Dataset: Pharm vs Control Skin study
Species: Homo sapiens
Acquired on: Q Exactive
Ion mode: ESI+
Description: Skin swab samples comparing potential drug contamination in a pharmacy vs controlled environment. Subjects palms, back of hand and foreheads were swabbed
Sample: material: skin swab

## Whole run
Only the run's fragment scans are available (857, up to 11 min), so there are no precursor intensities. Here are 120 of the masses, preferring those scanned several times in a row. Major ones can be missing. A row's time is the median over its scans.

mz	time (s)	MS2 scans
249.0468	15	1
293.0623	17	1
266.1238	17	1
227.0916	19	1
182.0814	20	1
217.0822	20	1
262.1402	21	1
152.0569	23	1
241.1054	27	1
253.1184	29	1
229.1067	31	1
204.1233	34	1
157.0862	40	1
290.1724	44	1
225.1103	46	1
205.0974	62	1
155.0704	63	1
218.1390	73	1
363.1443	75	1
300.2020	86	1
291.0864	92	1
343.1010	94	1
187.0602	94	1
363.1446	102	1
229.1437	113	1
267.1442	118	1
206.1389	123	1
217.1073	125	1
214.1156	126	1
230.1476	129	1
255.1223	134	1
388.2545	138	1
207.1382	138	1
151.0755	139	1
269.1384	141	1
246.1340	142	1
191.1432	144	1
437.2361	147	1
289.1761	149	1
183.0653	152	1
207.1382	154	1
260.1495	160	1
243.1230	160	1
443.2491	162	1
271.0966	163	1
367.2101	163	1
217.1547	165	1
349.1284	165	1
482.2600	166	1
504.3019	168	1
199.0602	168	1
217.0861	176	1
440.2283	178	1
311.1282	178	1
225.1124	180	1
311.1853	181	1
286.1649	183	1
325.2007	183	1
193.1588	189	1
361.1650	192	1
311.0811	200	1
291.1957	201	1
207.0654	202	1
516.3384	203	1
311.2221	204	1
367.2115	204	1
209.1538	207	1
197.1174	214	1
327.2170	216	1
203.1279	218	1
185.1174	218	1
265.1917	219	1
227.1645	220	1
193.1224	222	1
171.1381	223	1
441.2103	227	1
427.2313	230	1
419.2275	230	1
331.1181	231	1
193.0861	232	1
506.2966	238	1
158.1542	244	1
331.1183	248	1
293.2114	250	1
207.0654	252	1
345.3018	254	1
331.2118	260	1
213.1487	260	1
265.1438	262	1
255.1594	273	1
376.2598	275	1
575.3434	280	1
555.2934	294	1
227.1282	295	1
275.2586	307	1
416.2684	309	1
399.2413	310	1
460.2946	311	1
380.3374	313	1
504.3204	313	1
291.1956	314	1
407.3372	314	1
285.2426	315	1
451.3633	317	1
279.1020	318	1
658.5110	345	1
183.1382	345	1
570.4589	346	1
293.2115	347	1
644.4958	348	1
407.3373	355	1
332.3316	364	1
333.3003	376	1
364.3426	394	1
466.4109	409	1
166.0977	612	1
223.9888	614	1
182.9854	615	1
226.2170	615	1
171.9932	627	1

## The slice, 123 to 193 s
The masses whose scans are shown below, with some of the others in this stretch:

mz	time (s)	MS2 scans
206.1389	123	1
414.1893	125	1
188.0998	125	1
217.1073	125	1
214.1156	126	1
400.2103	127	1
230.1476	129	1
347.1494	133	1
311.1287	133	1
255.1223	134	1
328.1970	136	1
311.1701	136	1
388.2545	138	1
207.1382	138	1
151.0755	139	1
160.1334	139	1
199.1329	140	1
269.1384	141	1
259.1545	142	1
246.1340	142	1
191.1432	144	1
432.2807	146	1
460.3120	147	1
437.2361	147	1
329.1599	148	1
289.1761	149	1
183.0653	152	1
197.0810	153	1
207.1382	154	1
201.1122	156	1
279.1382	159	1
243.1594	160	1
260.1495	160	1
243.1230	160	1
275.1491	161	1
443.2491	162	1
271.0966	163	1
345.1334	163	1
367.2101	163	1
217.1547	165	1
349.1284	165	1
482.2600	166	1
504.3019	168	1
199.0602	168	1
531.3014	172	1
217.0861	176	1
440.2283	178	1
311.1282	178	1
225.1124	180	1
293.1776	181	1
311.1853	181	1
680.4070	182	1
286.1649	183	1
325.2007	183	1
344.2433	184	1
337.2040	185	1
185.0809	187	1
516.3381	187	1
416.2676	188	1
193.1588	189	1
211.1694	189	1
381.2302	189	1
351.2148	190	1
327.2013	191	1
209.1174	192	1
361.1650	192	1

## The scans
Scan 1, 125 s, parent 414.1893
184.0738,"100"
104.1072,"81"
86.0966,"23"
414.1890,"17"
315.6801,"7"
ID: Tentatively the lipid LPC 8:1;O2 (C16H32NO9P, [M+H]+).
Fragment ions:
  414.1890: C16H33NO9P+ precursor
  184.0738: C5H15NO4P+
  104.1072: C5H14NO+
  86.0966: C5H12N+

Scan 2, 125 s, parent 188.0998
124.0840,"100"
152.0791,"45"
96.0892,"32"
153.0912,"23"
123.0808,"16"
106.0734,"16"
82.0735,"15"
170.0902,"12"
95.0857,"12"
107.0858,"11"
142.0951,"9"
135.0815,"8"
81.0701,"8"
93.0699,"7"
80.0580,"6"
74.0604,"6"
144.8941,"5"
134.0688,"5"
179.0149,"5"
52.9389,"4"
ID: Composition C9H15O4+; not identified further. What was isolated is the M+1 isotope of that ion.

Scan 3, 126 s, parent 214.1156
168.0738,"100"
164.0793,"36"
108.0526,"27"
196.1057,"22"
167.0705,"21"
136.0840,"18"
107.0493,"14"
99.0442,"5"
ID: Composition C11H17O4+; not identified further. What was isolated is the M+1 isotope of that ion.

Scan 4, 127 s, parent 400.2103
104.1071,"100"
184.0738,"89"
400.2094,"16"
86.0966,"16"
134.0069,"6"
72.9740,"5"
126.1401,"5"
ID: Tentatively the lipid LPC 8:0;O (C16H34NO8P, [M+H]+).
Fragment ions:
  400.2094: C16H35NO8P+ precursor
  184.0738: C5H15NO4P+
  104.1071: C5H14NO+
  86.0966: C5H12N+

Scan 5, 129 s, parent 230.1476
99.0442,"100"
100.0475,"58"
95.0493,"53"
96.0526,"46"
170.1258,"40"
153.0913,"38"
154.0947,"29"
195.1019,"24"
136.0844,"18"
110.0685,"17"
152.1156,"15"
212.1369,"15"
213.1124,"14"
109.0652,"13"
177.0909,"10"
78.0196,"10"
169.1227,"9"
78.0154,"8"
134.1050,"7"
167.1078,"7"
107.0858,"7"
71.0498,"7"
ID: Ion C12H21O4+, likely [M+H]+ of C12H20O4; structure open. What was isolated is the M+1 isotope of that ion.

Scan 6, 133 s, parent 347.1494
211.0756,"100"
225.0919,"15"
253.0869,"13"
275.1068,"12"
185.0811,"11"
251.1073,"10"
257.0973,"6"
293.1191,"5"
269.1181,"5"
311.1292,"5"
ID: [M+H]+ of C19H22O6; a weak lead is Oc1ccc2cc1-c1cc(ccc1O)CC(O)C(O)CC(O)C(O)C2 or something close to it.
Structure candidates for C19H22O6 [M+H]+, most likely first:
  Oc1ccc2cc1-c1cc(ccc1O)CC(O)C(O)CC(O)C(O)C2: 35%
  Oc1ccc2cc1-c1cc(ccc1O)CC(O)C(O)C(O)CC(O)C2: 11%
  none of these: 54%
Fragment ions:
  311.1292: C19H19O4+
  275.1068: C19H15O2+
  269.1181: C17H17O3+
  257.0973: C19H13O+
  253.0869: C16H13O3+
  251.1073: C17H15O2+
  225.0919: C15H13O2+
  211.0756: C14H11O2+
  185.0811: C9H13O4+

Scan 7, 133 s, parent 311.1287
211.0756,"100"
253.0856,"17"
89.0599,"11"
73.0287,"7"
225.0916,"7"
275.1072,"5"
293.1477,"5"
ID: Elutes with scan 6, and the two masses fit one molecule, C19H22O6, as [M+H]+ there and [M+H-2H2O]+ here. So this ion is probably C19H19O4+.
Structure candidates for C19H18O4 [M+H]+, most likely first:
  O=C1CCc2ccc(O)c(c2)-c2cc(ccc2O)CCC(=O)C1 (in silico): 11%
  O=C1C=CC(O)Cc2ccc(O)c(c2)-c2cc(ccc2O)CC1: 6%
  none of these: 83%
Fragment ions:
  275.1072: C19H15O2+
  253.0856: C16H13O3+
  225.0916: C15H13O2+
  211.0756: C14H11O2+
  73.0287: C3H5O2+

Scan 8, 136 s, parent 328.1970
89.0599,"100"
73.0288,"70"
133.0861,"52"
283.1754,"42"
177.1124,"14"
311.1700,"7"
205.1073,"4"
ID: [M+NH4]+ of C13H26O8, probably O=COCCOCCOCCOCCOCCOCCO. Class: Carboxylic acids and derivatives.
Structure candidates for C13H26O8 [M+NH4]+, most likely first:
  O=COCCOCCOCCOCCOCCOCCO: 75%
  none of these: 25%
Fragment ions:
  311.1700: C13H27O8+
  283.1754: C12H27O7+
  177.1124: C8H17O4+ from *CCOCCOCCOCCO
  133.0861: C6H13O3+ from *CCOCCOCCO
  89.0599: C4H9O2+ from *CCOCCO
  73.0288: C3H5O2+

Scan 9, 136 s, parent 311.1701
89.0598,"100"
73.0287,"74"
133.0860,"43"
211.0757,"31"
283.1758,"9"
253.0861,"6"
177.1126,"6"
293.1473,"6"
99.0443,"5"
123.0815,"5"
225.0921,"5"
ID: Comes out with scan 8, and the two masses fit one molecule, C13H26O8, as [M+NH4]+ there and [M+H]+ here. Tentatively O=COCCOCCOCCOCCOCCOCCO (C13H26O8, [M+H]+).
Structure candidates for C13H26O8 [M+H]+, most likely first:
  O=COCCOCCOCCOCCOCCOCCO: 68%
  O=C(O)CCOCCOCCOCCOCCOCCO: 3%
  none of these: 29%
Fragment ions:
  283.1758: C12H27O7+
  177.1126: C8H17O4+
  133.0860: C6H13O3+
  123.0815: C8H11O+
  99.0443: C5H7O2+
  89.0598: C4H9O2+
  73.0287: C3H5O2+

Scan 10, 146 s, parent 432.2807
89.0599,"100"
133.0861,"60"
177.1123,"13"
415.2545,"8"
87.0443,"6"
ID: [M+NH4]+ of C18H38O10, probably Nonaethylene glycol, OCCOCCOCCOCCOCCOCCOCCOCCOCCO.
Structure candidates for C18H38O10 [M+NH4]+, most likely first:
  Nonaethylene glycol, OCCOCCOCCOCCOCCOCCOCCOCCOCCO: 88%
  none of these: 12%
Fragment ions:
  415.2545: C18H39O10+
  177.1123: C8H17O4+ from *CCOCCOCCOCCO
  133.0861: C6H13O3+ from *CCOCCOCCO
  89.0599: C4H9O2+ from *CCOCCO
  87.0443: C4H7O2+

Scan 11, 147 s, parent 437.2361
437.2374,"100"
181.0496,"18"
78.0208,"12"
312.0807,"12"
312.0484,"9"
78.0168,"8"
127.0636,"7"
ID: Elutes with scan 10, and together they fit one molecule, C18H38O10, as [M+NH4]+ there and [M+Na]+ here. That would make the ion C18H38NaO10+.

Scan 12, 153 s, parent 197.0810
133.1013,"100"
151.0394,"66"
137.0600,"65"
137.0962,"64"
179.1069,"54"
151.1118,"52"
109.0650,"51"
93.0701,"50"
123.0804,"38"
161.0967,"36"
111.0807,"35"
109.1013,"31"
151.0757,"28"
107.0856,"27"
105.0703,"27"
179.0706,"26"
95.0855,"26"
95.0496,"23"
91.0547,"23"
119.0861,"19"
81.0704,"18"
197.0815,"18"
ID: Ion C10H13O4+, likely [M+H]+ of C10H12O4; structure open.
Fragment ions:
  197.0815: C10H13O4+ precursor
  179.0706: C10H11O3+
  151.0757: C9H11O2+
  151.0394: C8H7O3+
  137.0600: C8H9O2+
  123.0804: C8H11O+
  119.0861: C9H11+
  111.0807: C7H11O+
  109.1013: C8H13+
  109.0650: C7H9O+
  107.0856: C8H11+
  105.0703: C8H9+
  95.0855: C7H11+
  95.0496: C6H7O+
  93.0701: C7H9+
  91.0547: C7H7+
  81.0704: C6H9+

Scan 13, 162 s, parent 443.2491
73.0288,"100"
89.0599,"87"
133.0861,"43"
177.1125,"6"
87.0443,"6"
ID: Ion C19H39O11+, likely [M+H]+ of C19H38O11; structure open.
Structure candidates for C19H38O11 [M+H]+, most likely first:
  O=COCCOCCOCCOCCOCCOCCOCCOCCOCCO (in silico): 17%
  O=C(O)CCOCCOCCOCCOCCOCCOCCOCCOCCO: 5%
  none of these: 78%
Fragment ions:
  177.1125: C8H17O4+
  133.0861: C6H13O3+
  89.0599: C4H9O2+
  87.0443: C4H7O2+
  73.0288: C3H5O2+

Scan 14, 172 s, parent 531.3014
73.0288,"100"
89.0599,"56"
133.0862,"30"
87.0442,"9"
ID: Tentative composition C23H47O13+.
Structure candidates for C23H46O13 [M+H]+, most likely first:
  O=C(O)CCOCCOCCOCCOCCOCCOCCOCCOCCOCCOCCO: 11%
  O=COCCOCCOCCOCCOCCOCCOCCOCCOCCOCCOCCO (in silico): 7%
  COC(=O)COCCOCCOCCOCCOCCOCCOCCOCCOCCOCCO: 6%
  none of these: 76%
Fragment ions:
  133.0862: C6H13O3+
  89.0599: C4H9O2+
  87.0442: C4H7O2+
  73.0288: C3H5O2+

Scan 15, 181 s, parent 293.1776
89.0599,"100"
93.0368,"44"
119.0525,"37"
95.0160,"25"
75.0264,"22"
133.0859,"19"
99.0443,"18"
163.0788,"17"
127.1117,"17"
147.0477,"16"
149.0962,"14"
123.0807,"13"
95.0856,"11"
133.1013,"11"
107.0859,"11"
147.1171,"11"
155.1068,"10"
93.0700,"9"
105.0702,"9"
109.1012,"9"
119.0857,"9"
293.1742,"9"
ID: Tentative formulas, best first: C14H29O4S+, score 0.73. The first would be C14H28O4S as [M+H]+. Under C14H29O4S+: fragments: 163.0788 C7H15O2S+, 155.1068 C9H15O2+, 149.0962 C10H13O+, 147.1171 C11H15+, 147.0477 C6H11O2S+, 133.1013 C10H13+, 127.1117 C8H15O+, 123.0807 C8H11O+, 119.0857 C9H11+, 119.0525 C5H11OS+, 109.1012 C8H13+, 107.0859 C8H11+, 105.0702 C8H9+, 99.0443 C5H7O2+, 95.0856 C7H11+, 95.0160 C2H7O2S+, 93.0700 C7H9+, 93.0368 C3H9OS+, 75.0264 C3H7S+.

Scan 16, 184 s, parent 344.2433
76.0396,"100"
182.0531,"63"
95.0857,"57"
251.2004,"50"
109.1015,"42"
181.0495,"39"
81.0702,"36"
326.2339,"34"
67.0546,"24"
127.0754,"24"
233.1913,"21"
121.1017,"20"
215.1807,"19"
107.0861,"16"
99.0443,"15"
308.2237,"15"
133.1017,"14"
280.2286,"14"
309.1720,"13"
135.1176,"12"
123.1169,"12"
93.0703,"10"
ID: Ion C18H34NO5+, likely [M+H]+ of C18H33NO5; structure open.
Structure candidates for C18H33NO5 [M+H]+, most likely first:
  O=C(O)CNC(=O)CCCCCCCCC(=O)CCCCCCO (in silico): 13%
  none of these: 87%
Fragment ions:
  326.2339: C18H32NO4+
  251.2004: C16H27O2+
  233.1913: C16H25O+
  215.1807: C16H23+
  181.0495: C9H9O4+
  135.1176: C10H15+
  133.1017: C10H13+
  127.0754: C7H11O2+
  123.1169: C9H15+
  121.1017: C9H13+
  109.1015: C8H13+
  107.0861: C8H11+
  99.0443: C5H7O2+
  95.0857: C7H11+
  93.0703: C7H9+
  81.0702: C6H9+
  76.0396: C2H6NO2+
  67.0546: C5H7+

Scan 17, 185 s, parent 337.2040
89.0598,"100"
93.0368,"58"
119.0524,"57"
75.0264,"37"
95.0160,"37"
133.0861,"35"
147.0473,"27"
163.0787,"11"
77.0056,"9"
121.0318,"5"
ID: By mass alone: 133.0861 C6H13O3+, 89.0598 C4H9O2+. Commonly read as 133.0861 (polyethylene glycol unit), 89.0598 (polyethylene glycol unit), though other structures fit.

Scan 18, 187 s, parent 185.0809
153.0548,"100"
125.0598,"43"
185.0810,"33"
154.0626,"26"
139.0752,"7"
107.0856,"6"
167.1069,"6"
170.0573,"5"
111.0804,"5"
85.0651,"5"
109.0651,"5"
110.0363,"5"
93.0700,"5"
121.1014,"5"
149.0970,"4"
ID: Likely 3,4,5-Trimethoxyphenol, COc1cc(O)cc(OC)c1OC or a close isomer (C9H12O4, [M+H]+).
Structure candidates for C9H12O4 [M+H]+, most likely first:
  3,4,5-Trimethoxyphenol, COc1cc(O)cc(OC)c1OC: 25%
  2,3,5-trimethoxyphenol, COc1cc(O)c(OC)c(OC)c1: 6%
  2,4,5-trimethoxyphenol, COc1cc(OC)c(OC)cc1O: 6%
  2,4,6-Trimethoxyphenol, COc1cc(OC)c(O)c(OC)c1: 5%
  none of these: 58%
Fragment ions:
  185.0810: C9H13O4+ precursor
  154.0626: C8H10O3+•
  153.0548: C8H9O3+
  139.0752: C8H11O2+
  125.0598: C7H9O2+
  111.0804: C7H11O+
  109.0651: C7H9O+
  107.0856: C8H11+
  93.0700: C7H9+
  85.0651: C5H9O+

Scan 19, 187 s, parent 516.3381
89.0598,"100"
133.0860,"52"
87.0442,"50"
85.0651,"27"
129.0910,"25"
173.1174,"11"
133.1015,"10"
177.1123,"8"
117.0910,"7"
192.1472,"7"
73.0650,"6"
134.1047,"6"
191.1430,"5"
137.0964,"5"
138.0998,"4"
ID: Tentatively C=CCOCCOCCOCCOCCOCCOCCOCCOCCOCCOCCO (C23H46O11, [M+NH4]+).
Structure candidates for C23H46O11 [M+NH4]+, most likely first:
  C=CCOCCOCCOCCOCCOCCOCCOCCOCCOCCOCCO: 60%
  none of these: 40%
Fragment ions:
  191.1430: C13H19O+
  177.1123: C8H17O4+
  173.1174: C9H17O3+
  137.0964: C9H13O+
  133.1015: C10H13+
  133.0860: C6H13O3+
  129.0910: C7H13O2+
  117.0910: C6H13O2+
  89.0598: C4H9O2+
  87.0442: C4H7O2+
  85.0651: C5H9O+
  73.0650: C4H9O+

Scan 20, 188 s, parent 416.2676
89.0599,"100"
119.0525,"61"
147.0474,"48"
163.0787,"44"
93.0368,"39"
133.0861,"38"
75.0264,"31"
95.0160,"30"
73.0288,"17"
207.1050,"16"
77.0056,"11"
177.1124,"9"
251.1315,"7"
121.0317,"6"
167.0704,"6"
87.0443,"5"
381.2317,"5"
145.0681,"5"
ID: By mass alone: 133.0861 C6H13O3+, 89.0599 C4H9O2+, 87.0443 C4H7O2+, 73.0288 C3H5O2+. Commonly read as 133.0861 (polyethylene glycol unit), 89.0599 (polyethylene glycol unit), though other structures fit.

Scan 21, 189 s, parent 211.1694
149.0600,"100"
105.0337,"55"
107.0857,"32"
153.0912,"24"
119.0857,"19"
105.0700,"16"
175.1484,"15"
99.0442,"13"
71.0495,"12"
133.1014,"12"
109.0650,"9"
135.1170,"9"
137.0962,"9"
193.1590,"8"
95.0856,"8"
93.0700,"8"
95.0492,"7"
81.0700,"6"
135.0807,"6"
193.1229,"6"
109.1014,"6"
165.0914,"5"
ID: Ion C13H23O2+, likely [M+H]+ of C13H22O2; structure open.

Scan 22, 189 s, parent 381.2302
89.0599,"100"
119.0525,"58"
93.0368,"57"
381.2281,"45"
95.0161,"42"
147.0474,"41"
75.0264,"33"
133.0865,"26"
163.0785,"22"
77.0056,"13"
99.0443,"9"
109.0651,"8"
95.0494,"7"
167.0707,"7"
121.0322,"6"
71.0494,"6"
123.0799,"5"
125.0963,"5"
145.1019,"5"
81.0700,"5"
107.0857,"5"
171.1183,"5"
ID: By mass alone: 167.0707 C9H11O3+, 133.0865 C6H13O3+, 109.0651 C7H9O+, 99.0443 C5H7O2+, 95.0494 C6H7O+, 89.0599 C4H9O2+, 71.0494 C4H7O+. Commonly read as 133.0865 (polyethylene glycol unit), 89.0599 (polyethylene glycol unit), though other structures fit. Tentative formulas, best first: C18H37O6S+, score 0.39.

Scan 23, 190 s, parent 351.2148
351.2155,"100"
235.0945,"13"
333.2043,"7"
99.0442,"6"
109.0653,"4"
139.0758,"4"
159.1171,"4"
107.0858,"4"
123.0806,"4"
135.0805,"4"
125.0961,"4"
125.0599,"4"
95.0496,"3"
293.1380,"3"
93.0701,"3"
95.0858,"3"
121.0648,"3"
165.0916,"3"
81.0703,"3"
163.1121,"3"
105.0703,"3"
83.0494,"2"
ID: Tentative composition C18H32NaO5+. This ion alone may not settle the call.
Fragment ions:
  351.2155: C18H32NaO5+ precursor
  333.2043: C18H30NaO4+
  235.0945: C11H16NaO4+
  165.0916: C10H13O2+
  163.1121: C11H15O+
  159.1171: C12H15+
  139.0758: C8H11O2+
  135.0805: C9H11O+
  125.0961: C8H13O+
  125.0599: C7H9O2+
  123.0806: C8H11O+
  121.0648: C8H9O+
  109.0653: C7H9O+
  107.0858: C8H11+
  105.0703: C8H9+
  99.0442: C5H7O2+
  95.0858: C7H11+
  95.0496: C6H7O+
  93.0701: C7H9+
  83.0494: C5H7O+
  81.0703: C6H9+

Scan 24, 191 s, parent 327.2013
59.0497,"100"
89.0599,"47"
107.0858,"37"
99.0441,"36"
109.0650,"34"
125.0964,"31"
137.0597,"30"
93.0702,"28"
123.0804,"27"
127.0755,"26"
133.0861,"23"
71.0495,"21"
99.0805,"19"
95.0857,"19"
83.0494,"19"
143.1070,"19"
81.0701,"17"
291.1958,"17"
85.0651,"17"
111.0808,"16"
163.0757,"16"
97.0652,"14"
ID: Tentatively heptaethylene glycol, OCCOCCOCCOCCOCCOCCOCCO (C14H30O8, [M+H]+). A better scan would help confirm this.
Structure candidates for C14H30O8 [M+H]+, most likely first:
  heptaethylene glycol, OCCOCCOCCOCCOCCOCCOCCO: 54%
  COCCOCC(COCCO)(COCCO)COCCO: 5%
  COCCOCCOC(COCCO)COCCOCCO: 3%
  none of these: 38%
Fragment ions:
  163.0757: C10H11O2+
  143.1070: C8H15O2+
  137.0597: C8H9O2+
  133.0861: C6H13O3+
  127.0755: C7H11O2+
  125.0964: C8H13O+
  123.0804: C8H11O+
  111.0808: C7H11O+
  109.0650: C7H9O+
  107.0858: C8H11+
  99.0805: C6H11O+
  99.0441: C5H7O2+
  97.0652: C6H9O+
  95.0857: C7H11+
  93.0702: C7H9+
  89.0599: C4H9O2+
  85.0651: C5H9O+
  83.0494: C5H7O+
  81.0701: C6H9+
  71.0495: C4H7O+
  59.0497: C3H7O+

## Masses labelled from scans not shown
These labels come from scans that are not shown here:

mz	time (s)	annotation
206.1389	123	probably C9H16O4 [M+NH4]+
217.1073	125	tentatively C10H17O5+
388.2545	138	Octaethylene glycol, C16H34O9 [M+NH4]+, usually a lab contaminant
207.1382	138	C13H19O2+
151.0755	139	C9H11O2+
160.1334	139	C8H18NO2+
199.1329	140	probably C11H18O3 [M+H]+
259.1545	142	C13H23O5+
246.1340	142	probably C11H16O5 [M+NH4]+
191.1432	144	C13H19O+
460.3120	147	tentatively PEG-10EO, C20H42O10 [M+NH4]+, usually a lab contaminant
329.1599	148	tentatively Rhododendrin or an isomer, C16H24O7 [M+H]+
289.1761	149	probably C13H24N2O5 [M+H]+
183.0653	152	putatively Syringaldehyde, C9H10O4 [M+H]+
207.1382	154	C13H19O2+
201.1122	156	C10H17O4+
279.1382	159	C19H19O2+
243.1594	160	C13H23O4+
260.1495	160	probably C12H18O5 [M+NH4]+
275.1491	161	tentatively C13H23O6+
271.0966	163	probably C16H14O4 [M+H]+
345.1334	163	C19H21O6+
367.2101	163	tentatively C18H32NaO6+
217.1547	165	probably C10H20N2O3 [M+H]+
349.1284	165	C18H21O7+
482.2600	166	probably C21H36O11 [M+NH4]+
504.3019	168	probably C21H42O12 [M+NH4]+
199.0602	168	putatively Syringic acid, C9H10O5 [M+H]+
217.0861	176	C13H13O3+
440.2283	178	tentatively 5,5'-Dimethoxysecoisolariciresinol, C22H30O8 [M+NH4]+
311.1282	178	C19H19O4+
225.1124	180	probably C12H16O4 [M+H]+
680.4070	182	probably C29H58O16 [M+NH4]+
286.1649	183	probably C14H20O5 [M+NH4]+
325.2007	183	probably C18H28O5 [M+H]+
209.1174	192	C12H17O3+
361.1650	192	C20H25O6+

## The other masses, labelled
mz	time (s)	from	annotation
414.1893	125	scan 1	tentatively LPC 8:1;O2, C16H32NO9P [M+H]+
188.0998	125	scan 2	perhaps an isotope peak of C9H15O4+
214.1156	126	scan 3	perhaps an isotope peak of C11H17O4+
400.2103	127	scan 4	tentatively LPC 8:0;O, C16H34NO8P [M+H]+
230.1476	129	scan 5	perhaps an isotope peak of C12H21O4+
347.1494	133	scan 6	tentatively Oc1ccc2cc1-c1cc(ccc1O)CC(O)C(O)CC(O)C(O)C2 or an isomer, C19H22O6 [M+H]+
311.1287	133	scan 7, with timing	probably [M+H-2H2O]+ of the molecule that gives 347.1494 (tentatively Oc1ccc2cc1-c1cc(ccc1O)CC(O)C(O)CC(O)C(O)C2 or an isomer)
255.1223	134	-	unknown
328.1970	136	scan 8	likely O=COCCOCCOCCOCCOCCOCCO, C13H26O8 [M+NH4]+, usually a lab contaminant
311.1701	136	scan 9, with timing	probably [M+H]+ of the molecule that gives 328.1970 (likely O=COCCOCCOCCOCCOCCOCCO), usually a lab contaminant
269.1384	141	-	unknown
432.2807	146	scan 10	likely Nonaethylene glycol, C18H38O10 [M+NH4]+, usually a lab contaminant
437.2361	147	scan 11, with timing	probably [M+Na]+ of the molecule that gives 432.2807 (likely Nonaethylene glycol), usually a lab contaminant
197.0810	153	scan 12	probably C10H12O4 [M+H]+
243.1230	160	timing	probably [M+H]+ of the molecule that gives 260.1495 (C12H18O5)
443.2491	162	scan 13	probably C19H38O11 [M+H]+, in a PEG-type series, so probably a contaminant
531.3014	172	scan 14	tentatively C23H47O13+
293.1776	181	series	probably an ethoxylated polymer, one of a series with steps of C2H4O
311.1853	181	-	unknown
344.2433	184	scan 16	probably C18H33NO5 [M+H]+
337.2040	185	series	probably an ethoxylated polymer, one of a series with steps of C2H4O
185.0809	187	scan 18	likely 3,4,5-Trimethoxyphenol or an isomer, C9H12O4 [M+H]+
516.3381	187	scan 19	tentatively C=CCOCCOCCOCCOCCOCCOCCOCCOCCOCCOCCO, C23H46O11 [M+NH4]+, usually a lab contaminant
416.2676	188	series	probably an ethoxylated polymer, one of a series with steps of C2H4O
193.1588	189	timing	probably [M+H-H2O]+ of the molecule that gives 211.1694 (C13H22O2)
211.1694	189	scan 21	probably C13H22O2 [M+H]+
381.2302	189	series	probably an ethoxylated polymer, one of a series with steps of C2H4O
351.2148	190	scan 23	tentatively C18H32NaO5+
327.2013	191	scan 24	tentatively heptaethylene glycol, C14H30O8 [M+H]+, usually a lab contaminant

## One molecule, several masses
- At 133 s, 2 masses probably come from one molecule, tentatively Oc1ccc2cc1-c1cc(ccc1O)CC(O)C(O)CC(O)C(O)C2 or an isomer (C19H22O6): 347.1494 [M+H]+ and 311.1287 [M+H-2H2O]+.
- At 136 s, 2 masses probably come from one molecule, likely O=COCCOCCOCCOCCOCCOCCO (C13H26O8), usually a lab contaminant: 328.1970 [M+NH4]+ and 311.1701 [M+H]+.
- At 146 s, 2 masses probably come from one molecule, likely Nonaethylene glycol (C18H38O10), usually a lab contaminant: 432.2807 [M+NH4]+ and 437.2361 [M+Na]+.
- At 160 s, 2 masses probably come from one molecule, C12H18O5: 260.1495 [M+NH4]+ and 243.1230 [M+H]+.
- At 189 s, 2 masses probably come from one molecule, C13H22O2: 211.1694 [M+H]+ and 193.1588 [M+H-H2O]+.